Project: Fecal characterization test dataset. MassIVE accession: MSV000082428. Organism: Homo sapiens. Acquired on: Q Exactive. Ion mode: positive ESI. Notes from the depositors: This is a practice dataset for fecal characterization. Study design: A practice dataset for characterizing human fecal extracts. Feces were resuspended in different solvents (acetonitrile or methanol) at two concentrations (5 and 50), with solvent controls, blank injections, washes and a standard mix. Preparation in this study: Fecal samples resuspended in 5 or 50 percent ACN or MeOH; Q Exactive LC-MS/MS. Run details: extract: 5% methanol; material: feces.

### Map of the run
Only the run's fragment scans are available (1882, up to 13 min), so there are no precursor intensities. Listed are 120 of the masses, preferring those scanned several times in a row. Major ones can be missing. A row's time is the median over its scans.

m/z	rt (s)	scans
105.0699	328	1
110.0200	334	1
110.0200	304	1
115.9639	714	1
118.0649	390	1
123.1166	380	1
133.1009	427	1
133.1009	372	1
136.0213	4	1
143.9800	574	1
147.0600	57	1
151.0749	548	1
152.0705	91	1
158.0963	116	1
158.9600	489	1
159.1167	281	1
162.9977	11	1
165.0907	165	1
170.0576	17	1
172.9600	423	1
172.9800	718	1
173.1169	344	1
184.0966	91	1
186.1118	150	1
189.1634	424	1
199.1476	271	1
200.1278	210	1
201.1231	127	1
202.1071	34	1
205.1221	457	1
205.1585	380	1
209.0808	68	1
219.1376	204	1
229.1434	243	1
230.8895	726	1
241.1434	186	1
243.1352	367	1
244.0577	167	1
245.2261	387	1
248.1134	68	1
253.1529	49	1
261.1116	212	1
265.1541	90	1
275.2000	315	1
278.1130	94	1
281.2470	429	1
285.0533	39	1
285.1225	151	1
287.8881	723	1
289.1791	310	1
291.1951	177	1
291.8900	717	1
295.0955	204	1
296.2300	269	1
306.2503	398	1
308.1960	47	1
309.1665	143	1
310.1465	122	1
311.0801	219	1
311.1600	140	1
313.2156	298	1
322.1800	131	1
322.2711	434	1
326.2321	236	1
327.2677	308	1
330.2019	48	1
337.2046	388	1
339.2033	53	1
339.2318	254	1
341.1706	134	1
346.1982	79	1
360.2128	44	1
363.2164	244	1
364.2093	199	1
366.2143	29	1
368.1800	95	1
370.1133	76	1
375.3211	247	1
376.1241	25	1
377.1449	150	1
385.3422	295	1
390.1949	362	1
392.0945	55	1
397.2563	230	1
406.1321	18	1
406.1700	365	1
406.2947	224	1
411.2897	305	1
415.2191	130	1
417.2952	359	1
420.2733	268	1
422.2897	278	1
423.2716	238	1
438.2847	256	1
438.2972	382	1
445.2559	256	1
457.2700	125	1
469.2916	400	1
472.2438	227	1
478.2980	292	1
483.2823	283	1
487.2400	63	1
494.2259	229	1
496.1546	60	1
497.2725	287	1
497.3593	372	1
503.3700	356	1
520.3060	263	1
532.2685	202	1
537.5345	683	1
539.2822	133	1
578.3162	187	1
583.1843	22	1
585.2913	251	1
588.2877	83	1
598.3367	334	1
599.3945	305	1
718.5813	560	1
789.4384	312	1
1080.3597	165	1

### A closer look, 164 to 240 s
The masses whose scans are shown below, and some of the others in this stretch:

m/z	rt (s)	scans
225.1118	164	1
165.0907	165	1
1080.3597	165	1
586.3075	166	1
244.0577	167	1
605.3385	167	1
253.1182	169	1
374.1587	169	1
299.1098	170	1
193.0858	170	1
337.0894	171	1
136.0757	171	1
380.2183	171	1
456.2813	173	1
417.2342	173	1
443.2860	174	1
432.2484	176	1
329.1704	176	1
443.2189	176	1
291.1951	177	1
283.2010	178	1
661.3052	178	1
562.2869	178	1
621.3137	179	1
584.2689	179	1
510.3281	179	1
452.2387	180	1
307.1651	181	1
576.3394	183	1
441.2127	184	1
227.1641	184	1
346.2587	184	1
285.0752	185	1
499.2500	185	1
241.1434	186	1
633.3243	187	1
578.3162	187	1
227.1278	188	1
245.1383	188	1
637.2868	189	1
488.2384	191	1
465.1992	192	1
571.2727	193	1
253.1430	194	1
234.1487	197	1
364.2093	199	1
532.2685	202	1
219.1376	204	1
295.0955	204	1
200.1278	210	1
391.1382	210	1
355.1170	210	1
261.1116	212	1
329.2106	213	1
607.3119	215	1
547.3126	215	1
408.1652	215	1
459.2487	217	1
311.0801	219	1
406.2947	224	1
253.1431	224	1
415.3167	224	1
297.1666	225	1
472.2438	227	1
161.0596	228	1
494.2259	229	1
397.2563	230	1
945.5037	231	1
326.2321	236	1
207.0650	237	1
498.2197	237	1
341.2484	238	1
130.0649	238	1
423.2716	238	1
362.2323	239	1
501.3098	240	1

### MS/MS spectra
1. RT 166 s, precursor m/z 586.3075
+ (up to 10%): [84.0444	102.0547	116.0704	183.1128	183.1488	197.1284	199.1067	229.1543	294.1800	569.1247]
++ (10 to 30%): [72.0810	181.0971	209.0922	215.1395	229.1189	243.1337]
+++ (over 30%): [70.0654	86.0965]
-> Ion C26H44N5O10+, likely [M+H]+ of C26H43N5O10; structure open. Confidence 0.98. Likely class: Polypeptides.
Fragment ions: m/z 70.0654 C4H8N+; m/z 72.0810 C4H10N+; m/z 84.0444 C4H6NO+; m/z 86.0965 C5H12N+; m/z 102.0547 C4H8NO2+; m/z 116.0704 C5H10NO2+; m/z 181.0971 C9H13N2O2+; m/z 183.1128 C9H15N2O2+; m/z 183.1488 C10H19N2O+; m/z 197.1284 C10H17N2O2+; m/z 209.0922 C10H13N2O3+; m/z 215.1395 C10H19N2O3+; m/z 229.1189 C10H17N2O4+; m/z 229.1543 C11H21N2O3+; m/z 243.1337 C11H19N2O4+; m/z 294.1800 C15H24N3O3+

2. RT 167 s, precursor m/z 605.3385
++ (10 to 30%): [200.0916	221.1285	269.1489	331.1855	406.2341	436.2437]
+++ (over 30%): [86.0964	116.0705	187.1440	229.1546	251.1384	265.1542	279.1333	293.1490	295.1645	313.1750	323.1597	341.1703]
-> Ion C27H49N4O11+, likely [M+H]+ of C27H48N4O11; structure open. Confidence 0.91. Likely class: Carboxylic acids and derivatives.
Fragment ions: m/z 86.0964 C5H12N+; m/z 116.0705 C5H10NO2+; m/z 187.1440 C9H19N2O2+; m/z 200.0916 C9H14NO4+; m/z 221.1285 C12H17N2O2+; m/z 229.1546 C11H21N2O3+; m/z 251.1384 C13H19N2O3+; m/z 265.1542 C14H21N2O3+; m/z 269.1489 C13H21N2O4+; m/z 279.1333 C14H19N2O4+; m/z 293.1490 C15H21N2O4+; m/z 295.1645 C15H23N2O4+; m/z 313.1750 C15H25N2O5+; m/z 323.1597 C16H23N2O5+; m/z 331.1855 C15H27N2O6+; m/z 341.1703 C16H25N2O6+; m/z 406.2341 C23H34O6+•

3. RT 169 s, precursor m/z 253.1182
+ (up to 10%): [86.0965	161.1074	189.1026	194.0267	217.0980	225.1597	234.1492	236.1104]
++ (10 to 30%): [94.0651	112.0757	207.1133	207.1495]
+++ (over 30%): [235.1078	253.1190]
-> Ion C12H17N2O4+, likely [M+H]+ of C12H16N2O4; structure open. Confidence 0.73.
Fragment ions: m/z 86.0965 C5H12N+; m/z 94.0651 C6H8N+; m/z 112.0757 C6H10NO+; m/z 161.1074 C10H13N2+ (loss of C2H4O4); m/z 207.1133 C11H15N2O2+ (loss of CH2O2); m/z 217.0980 C12H13N2O2+ (loss of 2 H2O); m/z 235.1078 C12H15N2O3+ (loss of H2O); m/z 253.1190 C12H17N2O4+ (precursor)
Chance of each structure for C12H16N2O4 [M+H]+: 3-ethyl-2,5-pyrazinedipropanoic acid, CCc1nc(CCC(=O)O)cnc1CCC(=O)O, p=0.44; Cc1nc(CCC(=O)O)c(C)nc1CCC(=O)O, p=0.07; O=C(O)CCCc1cnc(CCCC(=O)O)cn1 (in silico), p=0.04; not listed, p=0.45

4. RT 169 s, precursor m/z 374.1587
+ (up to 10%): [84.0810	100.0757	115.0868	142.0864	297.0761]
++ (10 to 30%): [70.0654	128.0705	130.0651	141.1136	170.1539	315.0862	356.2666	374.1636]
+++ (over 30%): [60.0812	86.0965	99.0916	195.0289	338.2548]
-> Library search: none. No formula scored well. Neutral losses: C3H9N to 315.0862. By mass alone: 170.1539 C10H20NO+, 142.0864 C7H12NO2+, 141.1136 C6H13N4+, 130.0651 C9H8N+, 128.0705 C6H10NO2+, 115.0868 C5H11N2O+, 100.0757 C5H10NO+, 99.0916 C5H11N2+, 86.0965 C5H12N+, 84.0810 C5H10N+, 70.0654 C4H8N+, 60.0812 C3H10N+.

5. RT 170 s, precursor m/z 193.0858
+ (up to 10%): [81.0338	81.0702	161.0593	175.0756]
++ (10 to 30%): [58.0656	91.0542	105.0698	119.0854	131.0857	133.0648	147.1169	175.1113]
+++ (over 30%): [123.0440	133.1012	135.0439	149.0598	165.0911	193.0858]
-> Composition C11H13O3+; not identified further. Confidence 1.00.
Fragment ions: m/z 81.0338 C5H5O+; m/z 81.0702 C6H9+; m/z 91.0542 C7H7+; m/z 105.0698 C8H9+ (loss of C3H4O3); m/z 119.0854 C9H11+ (loss of C2H2O3); m/z 123.0440 C7H7O2+ (loss of C4H6O); m/z 131.0857 C10H11+ (loss of CH2O3); m/z 133.0648 C9H9O+ (loss of C2H4O2); m/z 135.0439 C8H7O2+ (loss of C3H6O); m/z 149.0598 C9H9O2+ (loss of C2H4O); m/z 161.0593 C10H9O2+ (loss of CH4O); m/z 165.0911 C10H13O2+ (loss of CO); m/z 175.0756 C11H11O2+ (loss of H2O); m/z 193.0858 C11H13O3+ (precursor)

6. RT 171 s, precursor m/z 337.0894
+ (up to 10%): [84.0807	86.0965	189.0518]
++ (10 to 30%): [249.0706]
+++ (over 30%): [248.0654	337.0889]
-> Ion C14H18NaO8+, likely [M+Na]+ of C14H18O8; structure open. Confidence 0.93.
Fragment ions: m/z 189.0518 C9H10NaO3+; m/z 248.0654 C11H13NaO5+•; m/z 337.0889 C14H18NaO8+ (precursor)

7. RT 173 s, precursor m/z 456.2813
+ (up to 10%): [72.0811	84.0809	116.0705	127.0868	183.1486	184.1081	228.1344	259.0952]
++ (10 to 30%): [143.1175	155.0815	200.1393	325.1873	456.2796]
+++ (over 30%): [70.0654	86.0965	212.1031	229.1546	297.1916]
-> Ion C21H38N5O6+, likely [M+H]+ of C21H37N5O6; structure open. Confidence 0.97. Likely class: Polypeptides.
Fragment ions: m/z 70.0654 C4H8N+; m/z 72.0811 C4H10N+; m/z 84.0809 C5H10N+; m/z 86.0965 C5H12N+; m/z 116.0705 C5H10NO2+; m/z 127.0868 C6H11N2O+; m/z 143.1175 C7H15N2O+; m/z 155.0815 C7H11N2O2+; m/z 183.1486 C10H19N2O+; m/z 184.1081 C8H14N3O2+; m/z 200.1393 C9H18N3O2+; m/z 212.1031 C9H14N3O3+; m/z 228.1344 C10H18N3O3+; m/z 229.1546 C11H21N2O3+; m/z 297.1916 C14H25N4O3+; m/z 325.1873 C15H25N4O4+; m/z 456.2796 C21H38N5O6+ (precursor)

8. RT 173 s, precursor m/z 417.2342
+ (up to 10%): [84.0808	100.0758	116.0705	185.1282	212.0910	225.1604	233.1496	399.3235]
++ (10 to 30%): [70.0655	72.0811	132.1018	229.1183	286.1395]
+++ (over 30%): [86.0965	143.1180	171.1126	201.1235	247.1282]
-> Ion C18H33N4O7+, likely [M+H]+ of C18H32N4O7; structure open. Confidence 0.97. Likely class: Polypeptides.
Fragment ions: m/z 70.0655 C4H8N+; m/z 72.0811 C4H10N+; m/z 84.0808 C5H10N+; m/z 86.0965 C5H12N+; m/z 100.0758 C5H10NO+; m/z 116.0705 C5H10NO2+; m/z 132.1018 C6H14NO2+; m/z 143.1180 C7H15N2O+; m/z 171.1126 C8H15N2O2+; m/z 185.1282 C9H17N2O2+; m/z 201.1235 C9H17N2O3+; m/z 212.0910 C10H14NO4+; m/z 225.1604 C12H21N2O2+; m/z 229.1183 C10H17N2O4+; m/z 233.1496 C10H21N2O4+; m/z 247.1282 C10H19N2O5+; m/z 286.1395 C12H20N3O5+

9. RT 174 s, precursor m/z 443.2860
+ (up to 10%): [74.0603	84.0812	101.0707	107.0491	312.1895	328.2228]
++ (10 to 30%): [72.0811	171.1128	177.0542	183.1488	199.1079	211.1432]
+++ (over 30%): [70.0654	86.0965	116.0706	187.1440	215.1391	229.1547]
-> Ion C21H39N4O6+, likely [M+H]+ of C21H38N4O6; structure open. Confidence 0.96.
Fragment ions: m/z 70.0654 C4H8N+; m/z 72.0811 C4H10N+; m/z 74.0603 C3H8NO+; m/z 84.0812 C5H10N+; m/z 86.0965 C5H12N+; m/z 101.0707 C4H9N2O+; m/z 107.0491 C7H7O+; m/z 116.0706 C5H10NO2+; m/z 171.1128 C8H15N2O2+; m/z 177.0542 C10H9O3+; m/z 183.1488 C10H19N2O+; m/z 187.1440 C9H19N2O2+; m/z 199.1079 C9H15N2O3+; m/z 211.1432 C11H19N2O2+; m/z 215.1391 C10H19N2O3+; m/z 229.1547 C11H21N2O3+; m/z 328.2228 C16H30N3O4+
Chance of each structure for C21H38N4O6 [M+H]+: CCC(C)C(NC(=O)C(N)C(C)O)C(=O)NC(C(=O)N1CCCC1C(=O)O)C(C)CC (in silico), p=0.07; CCC(C)C(NC(=O)C(N)C(C)O)C(=O)NC(CC(C)C)C(=O)N1CCCC1C(=O)O (in silico), p=0.04; not listed, p=0.89

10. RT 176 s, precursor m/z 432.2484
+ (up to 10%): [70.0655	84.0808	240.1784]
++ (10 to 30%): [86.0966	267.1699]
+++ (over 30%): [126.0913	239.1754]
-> Composition C23H34N3O5+; not identified further. Another ion of the same compound would help confirm this. Confidence 0.90.
Fragment ions: m/z 70.0655 C4H8N+; m/z 86.0966 C5H12N+; m/z 126.0913 C7H12NO+; m/z 239.1754 C13H23N2O2+; m/z 267.1699 C14H23N2O3+

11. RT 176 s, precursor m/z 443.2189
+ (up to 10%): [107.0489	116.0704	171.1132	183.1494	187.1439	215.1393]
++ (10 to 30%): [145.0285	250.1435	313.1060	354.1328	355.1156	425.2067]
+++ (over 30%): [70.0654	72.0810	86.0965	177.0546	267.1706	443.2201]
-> Composition C24H31N2O6+; not identified further. Confidence 0.99.
Fragment ions: m/z 70.0654 C4H8N+; m/z 72.0810 C4H10N+; m/z 86.0965 C5H12N+; m/z 107.0489 C7H7O+; m/z 116.0704 C5H10NO2+; m/z 145.0285 C9H5O2+; m/z 171.1132 C8H15N2O2+; m/z 177.0546 C10H9O3+; m/z 183.1494 C10H19N2O+; m/z 187.1439 C9H19N2O2+; m/z 215.1393 C10H19N2O3+; m/z 250.1435 C14H20NO3+; m/z 267.1706 C14H23N2O3+; m/z 313.1060 C18H17O5+; m/z 354.1328 C20H20NO5+ (loss of C4H11NO); m/z 425.2067 C24H29N2O5+ (loss of H2O); m/z 443.2201 C24H31N2O6+ (precursor)

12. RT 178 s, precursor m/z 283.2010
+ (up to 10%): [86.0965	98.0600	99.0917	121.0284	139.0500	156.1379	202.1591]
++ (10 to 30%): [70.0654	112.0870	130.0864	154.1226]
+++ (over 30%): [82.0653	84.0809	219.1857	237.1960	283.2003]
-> Composition C15H27N2O3+; not identified further. Confidence 0.96. Likely class: Carboxylic acids and derivatives.
Fragment ions: m/z 70.0654 C4H8N+; m/z 82.0653 C5H8N+; m/z 84.0809 C5H10N+; m/z 86.0965 C5H12N+; m/z 98.0600 C5H8NO+; m/z 99.0917 C5H11N2+; m/z 121.0284 C7H5O2+; m/z 130.0864 C6H12NO2+; m/z 139.0500 C6H7N2O2+; m/z 154.1226 C9H16NO+; m/z 156.1379 C9H18NO+; m/z 202.1591 C14H20N+; m/z 219.1857 C14H23N2+ (loss of CH2O2 + H2O); m/z 237.1960 C14H25N2O+ (loss of CH2O2); m/z 283.2003 C15H27N2O3+ (precursor)

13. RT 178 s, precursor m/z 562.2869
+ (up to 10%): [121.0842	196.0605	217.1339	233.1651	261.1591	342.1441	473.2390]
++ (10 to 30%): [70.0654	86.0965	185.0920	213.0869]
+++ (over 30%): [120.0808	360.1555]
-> Ion C27H40N5O8+, likely [M+H]+ of C27H39N5O8; structure open. Confidence 0.97. Likely class: Polypeptides.
Fragment ions: m/z 70.0654 C4H8N+; m/z 86.0965 C5H12N+; m/z 120.0808 C8H10N+; m/z 185.0920 C8H13N2O3+; m/z 196.0605 C9H10NO4+; m/z 213.0869 C9H13N2O4+; m/z 217.1339 C13H17N2O+; m/z 233.1651 C14H21N2O+; m/z 360.1555 C18H22N3O5+; m/z 473.2390 C24H33N4O6+ (loss of C3H7NO2)

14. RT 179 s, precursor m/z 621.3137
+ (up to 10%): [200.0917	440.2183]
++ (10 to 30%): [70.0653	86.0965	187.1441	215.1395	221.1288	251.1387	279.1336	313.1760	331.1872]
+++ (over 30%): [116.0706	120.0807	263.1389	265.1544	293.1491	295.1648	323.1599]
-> Composition C30H45N4O10+; not identified further. Confidence 0.93.
Fragment ions: m/z 70.0653 C4H8N+; m/z 86.0965 C5H12N+; m/z 116.0706 C5H10NO2+; m/z 120.0807 C8H10N+; m/z 187.1441 C9H19N2O2+; m/z 200.0917 C9H14NO4+; m/z 215.1395 C10H19N2O3+; m/z 221.1288 C12H17N2O2+; m/z 251.1387 C13H19N2O3+; m/z 263.1389 C14H19N2O3+; m/z 265.1544 C14H21N2O3+; m/z 279.1336 C14H19N2O4+; m/z 293.1491 C15H21N2O4+; m/z 295.1648 C15H23N2O4+; m/z 313.1760 C15H25N2O5+; m/z 323.1599 C16H23N2O5+; m/z 331.1872 C15H27N2O6+; m/z 440.2183 C24H30N3O5+

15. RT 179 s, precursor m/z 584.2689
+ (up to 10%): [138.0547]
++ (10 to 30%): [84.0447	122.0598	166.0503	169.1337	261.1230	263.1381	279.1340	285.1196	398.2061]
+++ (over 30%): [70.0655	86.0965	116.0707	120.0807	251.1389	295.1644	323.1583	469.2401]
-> Elutes with scan 13, and the two masses fit one molecule, C27H39N5O8, as [M+H]+ there and [M+Na]+ here. That would make the ion C27H39N5NaO8+.
Fragment ions: m/z 70.0655 C4H8N+; m/z 84.0447 C4H6NO+; m/z 86.0965 C5H12N+; m/z 116.0707 C5H10NO2+; m/z 120.0807 C8H10N+; m/z 122.0598 C7H8NO+; m/z 138.0547 C7H8NO2+; m/z 166.0503 C8H8NO3+; m/z 169.1337 C9H17N2O+; m/z 251.1389 C13H19N2O3+; m/z 261.1230 C14H17N2O3+; m/z 263.1381 C14H19N2O3+; m/z 279.1340 C14H19N2O4+; m/z 285.1196 C11H17N4O5+; m/z 295.1644 C15H23N2O4+; m/z 323.1583 C14H24N2NaO5+

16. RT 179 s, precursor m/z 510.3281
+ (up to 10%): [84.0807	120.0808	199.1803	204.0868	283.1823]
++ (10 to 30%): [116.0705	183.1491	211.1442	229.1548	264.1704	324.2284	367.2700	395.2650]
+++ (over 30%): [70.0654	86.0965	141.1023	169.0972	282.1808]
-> Ion C25H44N5O6+, likely [M+H]+ of C25H43N5O6; structure open. Confidence 0.99. Likely class: Polypeptides.
Fragment ions: m/z 70.0654 C4H8N+; m/z 84.0807 C5H10N+; m/z 86.0965 C5H12N+; m/z 116.0705 C5H10NO2+; m/z 120.0808 C8H10N+; m/z 141.1023 C7H13N2O+; m/z 169.0972 C8H13N2O2+; m/z 183.1491 C10H19N2O+; m/z 199.1803 C11H23N2O+; m/z 204.0868 C8H14NO5+; m/z 211.1442 C11H19N2O2+; m/z 229.1548 C11H21N2O3+; m/z 264.1704 C14H22N3O2+; m/z 282.1808 C14H24N3O3+; m/z 324.2284 C17H30N3O3+; m/z 367.2700 C19H35N4O3+; m/z 395.2650 C20H35N4O4+
Chance of each structure for C25H43N5O6 [M+H]+: CC(C)CC(N)C(=O)N1CCCC1C(=O)NC(C)C(=O)NC(CC(C)C)C(=O)N1CCCC1C(=O)O, p=0.05; CCC(C)C(NC(=O)C1CCCN1C(=O)C(C)N)C(=O)NC(C(=O)N1CCCC1C(=O)O)C(C)CC (in silico), p=0.05; CCC(C)C(NC(=O)C(CC(C)C)NC(=O)C1CCCN1C(=O)C(C)N)C(=O)N1CCCC1C(=O)O (in silico), p=0.04; not listed, p=0.86

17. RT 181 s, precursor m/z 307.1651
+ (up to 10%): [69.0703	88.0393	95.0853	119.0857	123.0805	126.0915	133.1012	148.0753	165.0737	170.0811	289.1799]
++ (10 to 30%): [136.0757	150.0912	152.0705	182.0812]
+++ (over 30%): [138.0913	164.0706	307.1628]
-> Composition C16H23N2O4+; not identified further. Confidence 0.99.
Fragment ions: m/z 69.0703 C5H9+; m/z 88.0393 C3H6NO2+; m/z 95.0853 C7H11+; m/z 119.0857 C9H11+; m/z 123.0805 C8H11O+; m/z 126.0915 C7H12NO+; m/z 133.1012 C10H13+; m/z 136.0757 C8H10NO+; m/z 138.0913 C8H12NO+; m/z 148.0753 C9H10NO+; m/z 150.0912 C9H12NO+; m/z 152.0705 C8H10NO2+; m/z 164.0706 C9H10NO2+; m/z 170.0811 C8H12NO3+; m/z 182.0812 C9H12NO3+; m/z 307.1628 C16H23N2O4+ (precursor)

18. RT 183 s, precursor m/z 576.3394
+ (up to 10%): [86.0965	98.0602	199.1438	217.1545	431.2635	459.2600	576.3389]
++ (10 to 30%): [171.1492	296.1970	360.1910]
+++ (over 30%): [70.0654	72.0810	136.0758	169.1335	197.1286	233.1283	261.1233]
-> Ion C29H46N5O7+, likely [M+H]+ of C29H45N5O7; structure open. Confidence 0.98. Likely class: Polypeptides.
Fragment ions: m/z 70.0654 C4H8N+; m/z 72.0810 C4H10N+; m/z 86.0965 C5H12N+; m/z 98.0602 C5H8NO+; m/z 136.0758 C8H10NO+; m/z 169.1335 C9H17N2O+; m/z 171.1492 C9H19N2O+; m/z 197.1286 C10H17N2O2+; m/z 199.1438 C10H19N2O2+; m/z 217.1545 C10H21N2O3+; m/z 233.1283 C13H17N2O2+; m/z 261.1233 C14H17N2O3+; m/z 296.1970 C15H26N3O3+; m/z 360.1910 C19H26N3O4+; m/z 459.2600 C24H35N4O5+; m/z 576.3389 C29H46N5O7+ (precursor)
Chance of each structure for C29H45N5O7 [M+H]+: CC(C)C(NC(=O)C(NC(=O)C(NC(=O)C1CCCN1C(=O)C(N)Cc1ccc(O)cc1)C(C)C)C(C)C)C(=O)O (in silico), p=0.22; not listed, p=0.78

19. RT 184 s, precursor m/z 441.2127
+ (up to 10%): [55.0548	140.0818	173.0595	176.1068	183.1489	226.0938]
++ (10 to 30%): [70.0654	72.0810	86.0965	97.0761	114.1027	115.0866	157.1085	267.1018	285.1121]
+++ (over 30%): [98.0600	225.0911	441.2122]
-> Ion C23H29N4O5+, likely [M+H]+ of C23H28N4O5; structure open. Confidence 0.77.
Fragment ions: m/z 55.0548 C4H7+; m/z 70.0654 C4H8N+; m/z 72.0810 C4H10N+; m/z 86.0965 C5H12N+; m/z 97.0761 C5H9N2+; m/z 98.0600 C5H8NO+; m/z 114.1027 C5H12N3+; m/z 115.0866 C5H11N2O+; m/z 140.0818 C6H10N3O+; m/z 157.1085 C6H13N4O+; m/z 173.0595 C11H9O2+; m/z 176.1068 C11H14NO+; m/z 183.1489 C10H19N2O+; m/z 225.0911 C15H13O2+; m/z 267.1018 C17H15O3+; m/z 285.1121 C17H17O4+; m/z 441.2122 C23H29N4O5+ (precursor)
Chance of each structure for C23H28N4O5 [M+H]+: N=C(N)NCCCCNC(=O)C1c2cc(CCC(=O)O)ccc2OC1c1ccc(O)cc1 (in silico), p=0.13; N=C(N)NCCCCNC(=O)C1C(c2ccc(O)cc2)C(C(=O)O)C1c1ccc(O)cc1 (in silico), p=0.03; not listed, p=0.84

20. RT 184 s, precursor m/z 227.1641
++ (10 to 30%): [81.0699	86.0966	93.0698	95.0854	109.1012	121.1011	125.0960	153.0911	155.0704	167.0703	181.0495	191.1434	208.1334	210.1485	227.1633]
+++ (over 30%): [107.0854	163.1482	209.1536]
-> Formula only (level 4): ion C13H23O3+; adduct uncertain.
Fragment ions: m/z 81.0699 C6H9+; m/z 93.0698 C7H9+; m/z 95.0854 C7H11+; m/z 107.0854 C8H11+; m/z 109.1012 C8H13+; m/z 121.1011 C9H13+; m/z 125.0960 C8H13O+; m/z 153.0911 C9H13O2+ (loss of C4H10O); m/z 155.0704 C8H11O3+ (loss of C5H12); m/z 163.1482 C12H19+ (loss of CH2O2 + H2O); m/z 191.1434 C13H19O+ (loss of 2 H2O); m/z 209.1536 C13H21O2+ (loss of H2O); m/z 227.1633 C13H23O3+ (precursor)

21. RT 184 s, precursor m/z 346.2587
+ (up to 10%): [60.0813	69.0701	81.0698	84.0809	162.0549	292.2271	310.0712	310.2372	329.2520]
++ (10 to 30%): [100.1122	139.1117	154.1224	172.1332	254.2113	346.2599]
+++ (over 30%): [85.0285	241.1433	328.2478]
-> Level 3: CAR 11:0;O | C18H35NO5 | [M+H]+. Only the carbons, unsaturation and extra oxygens of the chain are known.
Fragment ions: m/z 60.0813 C3H10N+; m/z 69.0701 C5H9+; m/z 81.0698 C6H9+; m/z 84.0809 C5H10N+; m/z 85.0285 C4H5O2+; m/z 100.1122 C6H14N+; m/z 139.1117 C9H15O+; m/z 154.1224 C9H16NO+; m/z 172.1332 C9H18NO2+; m/z 254.2113 C15H28NO2+ (loss of C3H8O3); m/z 292.2271 C18H30NO2+ (loss of 3 H2O); m/z 310.2372 C18H32NO3+ (loss of 2 H2O); m/z 328.2478 C18H34NO4+ (loss of H2O); m/z 346.2599 C18H36NO5+ (precursor)

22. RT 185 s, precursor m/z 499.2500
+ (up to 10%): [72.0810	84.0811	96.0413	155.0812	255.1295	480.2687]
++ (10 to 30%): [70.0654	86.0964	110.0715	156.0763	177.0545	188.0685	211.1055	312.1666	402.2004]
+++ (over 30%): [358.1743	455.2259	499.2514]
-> Ion C24H36N4NaO6+, likely [M+Na]+ of C24H36N4O6; structure open. Confidence 0.96.
Fragment ions: m/z 70.0654 C4H8N+; m/z 72.0810 C4H10N+; m/z 84.0811 C5H10N+; m/z 86.0964 C5H12N+; m/z 96.0413 C3H7NNaO+; m/z 110.0715 C5H8N3+; m/z 155.0812 C7H11N2O2+; m/z 156.0763 C6H10N3O2+; m/z 177.0545 C10H9O3+; m/z 188.0685 C9H11NNaO2+; m/z 211.1055 C8H16N2NaO3+; m/z 255.1295 C7H19N4O6+; m/z 358.1743 C17H25N3NaO4+; m/z 402.2004 C19H29N3NaO5+ (loss of C5H7NO); m/z 455.2259 C22H32N4NaO5+ (loss of C2H4O); m/z 499.2514 C24H36N4NaO6+ (precursor)
Chance of each structure for C24H36N4O6 [M+Na]+: CCC(C)C(N)C(=O)NC(C(=O)NC(Cc1ccccc1)C(=O)N1CCCC1C(=O)O)C(C)O (in silico), p=0.10; CCC(C)C(NC(=O)C(N)C(C)O)C(=O)NC(Cc1ccccc1)C(=O)N1CCCC1C(=O)O (in silico), p=0.04; not listed, p=0.86

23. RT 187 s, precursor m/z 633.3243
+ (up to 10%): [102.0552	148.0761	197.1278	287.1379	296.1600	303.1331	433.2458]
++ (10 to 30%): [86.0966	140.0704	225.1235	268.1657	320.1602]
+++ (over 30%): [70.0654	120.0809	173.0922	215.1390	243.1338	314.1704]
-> Ion C30H45N6O9+, likely [M+H]+ of C30H44N6O9; structure open. Confidence 0.97. Likely class: Polypeptides.
Fragment ions: m/z 70.0654 C4H8N+; m/z 86.0966 C5H12N+; m/z 102.0552 C4H8NO2+; m/z 120.0809 C8H10N+; m/z 140.0704 C7H10NO2+; m/z 148.0761 C9H10NO+; m/z 173.0922 C7H13N2O3+; m/z 197.1278 C10H17N2O2+; m/z 215.1390 C10H19N2O3+; m/z 225.1235 C11H17N2O3+; m/z 243.1338 C11H19N2O4+; m/z 268.1657 C13H22N3O3+; m/z 296.1600 C14H22N3O4+; m/z 303.1331 C16H19N2O4+; m/z 314.1704 C14H24N3O5+; m/z 320.1602 C16H22N3O4+
Chance of each structure for C30H44N6O9 [M+H]+: CC(C)CC(NC(=O)C(N)CCC(=O)O)C(=O)NC(C)C(=O)NC(Cc1ccccc1)C(=O)N1CCCC1C(=O)NCC(=O)O (in silico), p=0.17; not listed, p=0.83

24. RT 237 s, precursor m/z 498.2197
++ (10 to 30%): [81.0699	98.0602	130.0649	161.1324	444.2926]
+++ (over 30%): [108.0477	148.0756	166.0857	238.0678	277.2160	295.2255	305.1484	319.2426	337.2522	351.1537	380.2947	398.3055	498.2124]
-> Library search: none. No formula scored well. By mass alone: 161.1324 C12H17+, 130.0649 C9H8N+, 98.0602 C5H8NO+, 81.0699 C6H9+.

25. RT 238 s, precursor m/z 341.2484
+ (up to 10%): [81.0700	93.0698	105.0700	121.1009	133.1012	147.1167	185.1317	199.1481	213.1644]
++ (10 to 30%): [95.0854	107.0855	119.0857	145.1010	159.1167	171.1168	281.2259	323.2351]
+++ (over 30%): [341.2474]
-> Ion C23H33O2+, likely [M+H-2H2O]+ of C23H36O4; structure open. Confidence 0.84.
Fragment ions: m/z 81.0700 C6H9+; m/z 93.0698 C7H9+; m/z 95.0854 C7H11+; m/z 105.0700 C8H9+; m/z 107.0855 C8H11+; m/z 119.0857 C9H11+; m/z 121.1009 C9H13+; m/z 133.1012 C10H13+; m/z 145.1010 C11H13+; m/z 147.1167 C11H15+; m/z 159.1167 C12H15+; m/z 171.1168 C13H15+; m/z 185.1317 C14H17+; m/z 199.1481 C15H19+; m/z 213.1644 C16H21+; m/z 281.2259 C21H29+ (loss of C2H4O2); m/z 341.2474 C23H33O2+ (precursor)
Chance of each structure for C23H36O4 [M+H-2H2O]+: CC(CC(=O)O)C1CCC2C3C=CC4CC(O)CCC4(C)C3CC(O)C12C, p=0.08; CC(CC(=O)O)C1C=CC2C3C(O)CC4CC(O)CCC4(C)C3CCC12C (in silico), p=0.03; not listed, p=0.89

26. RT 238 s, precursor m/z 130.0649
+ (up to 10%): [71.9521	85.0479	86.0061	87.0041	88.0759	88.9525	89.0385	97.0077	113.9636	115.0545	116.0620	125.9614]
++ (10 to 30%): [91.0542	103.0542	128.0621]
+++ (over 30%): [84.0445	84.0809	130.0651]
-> Tentative composition C9H8N+.

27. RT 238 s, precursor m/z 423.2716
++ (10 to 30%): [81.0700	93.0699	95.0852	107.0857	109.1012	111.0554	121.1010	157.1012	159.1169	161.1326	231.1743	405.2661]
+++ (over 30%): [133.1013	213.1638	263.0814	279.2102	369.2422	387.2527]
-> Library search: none. No formula scored well. By mass alone: 161.1326 C12H17+, 159.1169 C12H15+, 157.1012 C12H13+, 133.1013 C10H13+, 121.1010 C9H13+, 111.0554 C5H7N2O+, 109.1012 C8H13+, 107.0857 C8H11+, 95.0852 C7H11+, 93.0699 C7H9+, 81.0700 C6H9+.

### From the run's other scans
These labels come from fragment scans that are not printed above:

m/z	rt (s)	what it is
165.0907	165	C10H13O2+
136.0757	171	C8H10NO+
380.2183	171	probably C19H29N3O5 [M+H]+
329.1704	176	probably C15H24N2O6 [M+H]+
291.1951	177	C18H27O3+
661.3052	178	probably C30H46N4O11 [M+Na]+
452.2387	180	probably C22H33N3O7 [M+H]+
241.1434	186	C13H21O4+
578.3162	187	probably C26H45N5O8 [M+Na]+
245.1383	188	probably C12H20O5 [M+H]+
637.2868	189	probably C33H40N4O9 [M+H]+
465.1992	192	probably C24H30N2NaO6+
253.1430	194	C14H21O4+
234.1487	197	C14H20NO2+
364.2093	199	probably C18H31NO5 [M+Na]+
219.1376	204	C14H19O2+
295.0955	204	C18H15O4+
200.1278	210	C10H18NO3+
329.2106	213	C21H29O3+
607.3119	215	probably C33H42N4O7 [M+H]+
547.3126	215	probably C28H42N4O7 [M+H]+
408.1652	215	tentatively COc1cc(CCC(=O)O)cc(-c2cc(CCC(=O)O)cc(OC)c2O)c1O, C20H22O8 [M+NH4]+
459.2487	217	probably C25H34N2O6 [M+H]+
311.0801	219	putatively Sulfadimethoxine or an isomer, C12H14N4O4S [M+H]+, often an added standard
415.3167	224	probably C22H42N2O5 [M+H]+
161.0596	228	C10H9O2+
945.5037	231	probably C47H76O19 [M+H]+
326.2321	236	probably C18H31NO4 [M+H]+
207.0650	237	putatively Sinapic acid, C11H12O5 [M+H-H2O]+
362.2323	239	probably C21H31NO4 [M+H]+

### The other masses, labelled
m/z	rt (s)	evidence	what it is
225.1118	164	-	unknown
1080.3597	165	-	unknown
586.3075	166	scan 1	probably C26H43N5O10 [M+H]+
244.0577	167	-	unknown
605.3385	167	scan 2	probably C27H48N4O11 [M+H]+
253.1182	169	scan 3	probably C12H16N2O4 [M+H]+
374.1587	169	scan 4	unknown
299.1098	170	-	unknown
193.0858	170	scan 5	C11H13O3+
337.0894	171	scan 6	probably C14H18O8 [M+Na]+
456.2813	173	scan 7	probably C21H37N5O6 [M+H]+
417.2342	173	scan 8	probably C18H32N4O7 [M+H]+
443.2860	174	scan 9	probably C21H38N4O6 [M+H]+
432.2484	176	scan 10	probably C23H34N3O5+
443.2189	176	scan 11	C24H31N2O6+
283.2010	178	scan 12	C15H27N2O3+
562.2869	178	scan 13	probably C27H39N5O8 [M+H]+
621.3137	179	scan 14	C30H45N4O10+
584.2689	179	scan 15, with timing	probably [M+Na]+ of the molecule that gives 562.2869 (C27H39N5O8)
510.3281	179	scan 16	probably C25H43N5O6 [M+H]+
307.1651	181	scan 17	C16H23N2O4+
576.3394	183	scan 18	probably C29H45N5O7 [M+H]+
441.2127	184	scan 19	probably C23H28N4O5 [M+H]+
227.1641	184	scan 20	C13H23O3+
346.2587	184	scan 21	CAR 11:0;O, C18H35NO5 [M+H]+
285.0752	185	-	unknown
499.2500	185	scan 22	probably C24H36N4O6 [M+Na]+
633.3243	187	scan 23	probably C30H44N6O9 [M+H]+
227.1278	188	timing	probably [M+H-H2O]+ of the molecule that gives 245.1383 (C12H20O5)
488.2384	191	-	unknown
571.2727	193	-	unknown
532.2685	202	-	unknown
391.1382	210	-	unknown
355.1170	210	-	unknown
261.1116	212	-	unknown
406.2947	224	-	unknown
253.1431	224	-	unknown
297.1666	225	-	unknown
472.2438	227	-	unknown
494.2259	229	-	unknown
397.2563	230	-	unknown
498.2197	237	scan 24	unknown
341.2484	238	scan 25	probably C23H36O4 [M+H-2H2O]+
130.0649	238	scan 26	tentatively C9H8N+
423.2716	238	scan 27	unknown
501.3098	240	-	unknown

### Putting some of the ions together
- At 178 s, 2 masses probably come from one molecule, C27H39N5O8: 562.2869 [M+H]+ and 584.2689 [M+Na]+.
- At 188 s, 2 masses probably come from one molecule, C12H20O5: 245.1383 [M+H]+ and 227.1278 [M+H-H2O]+.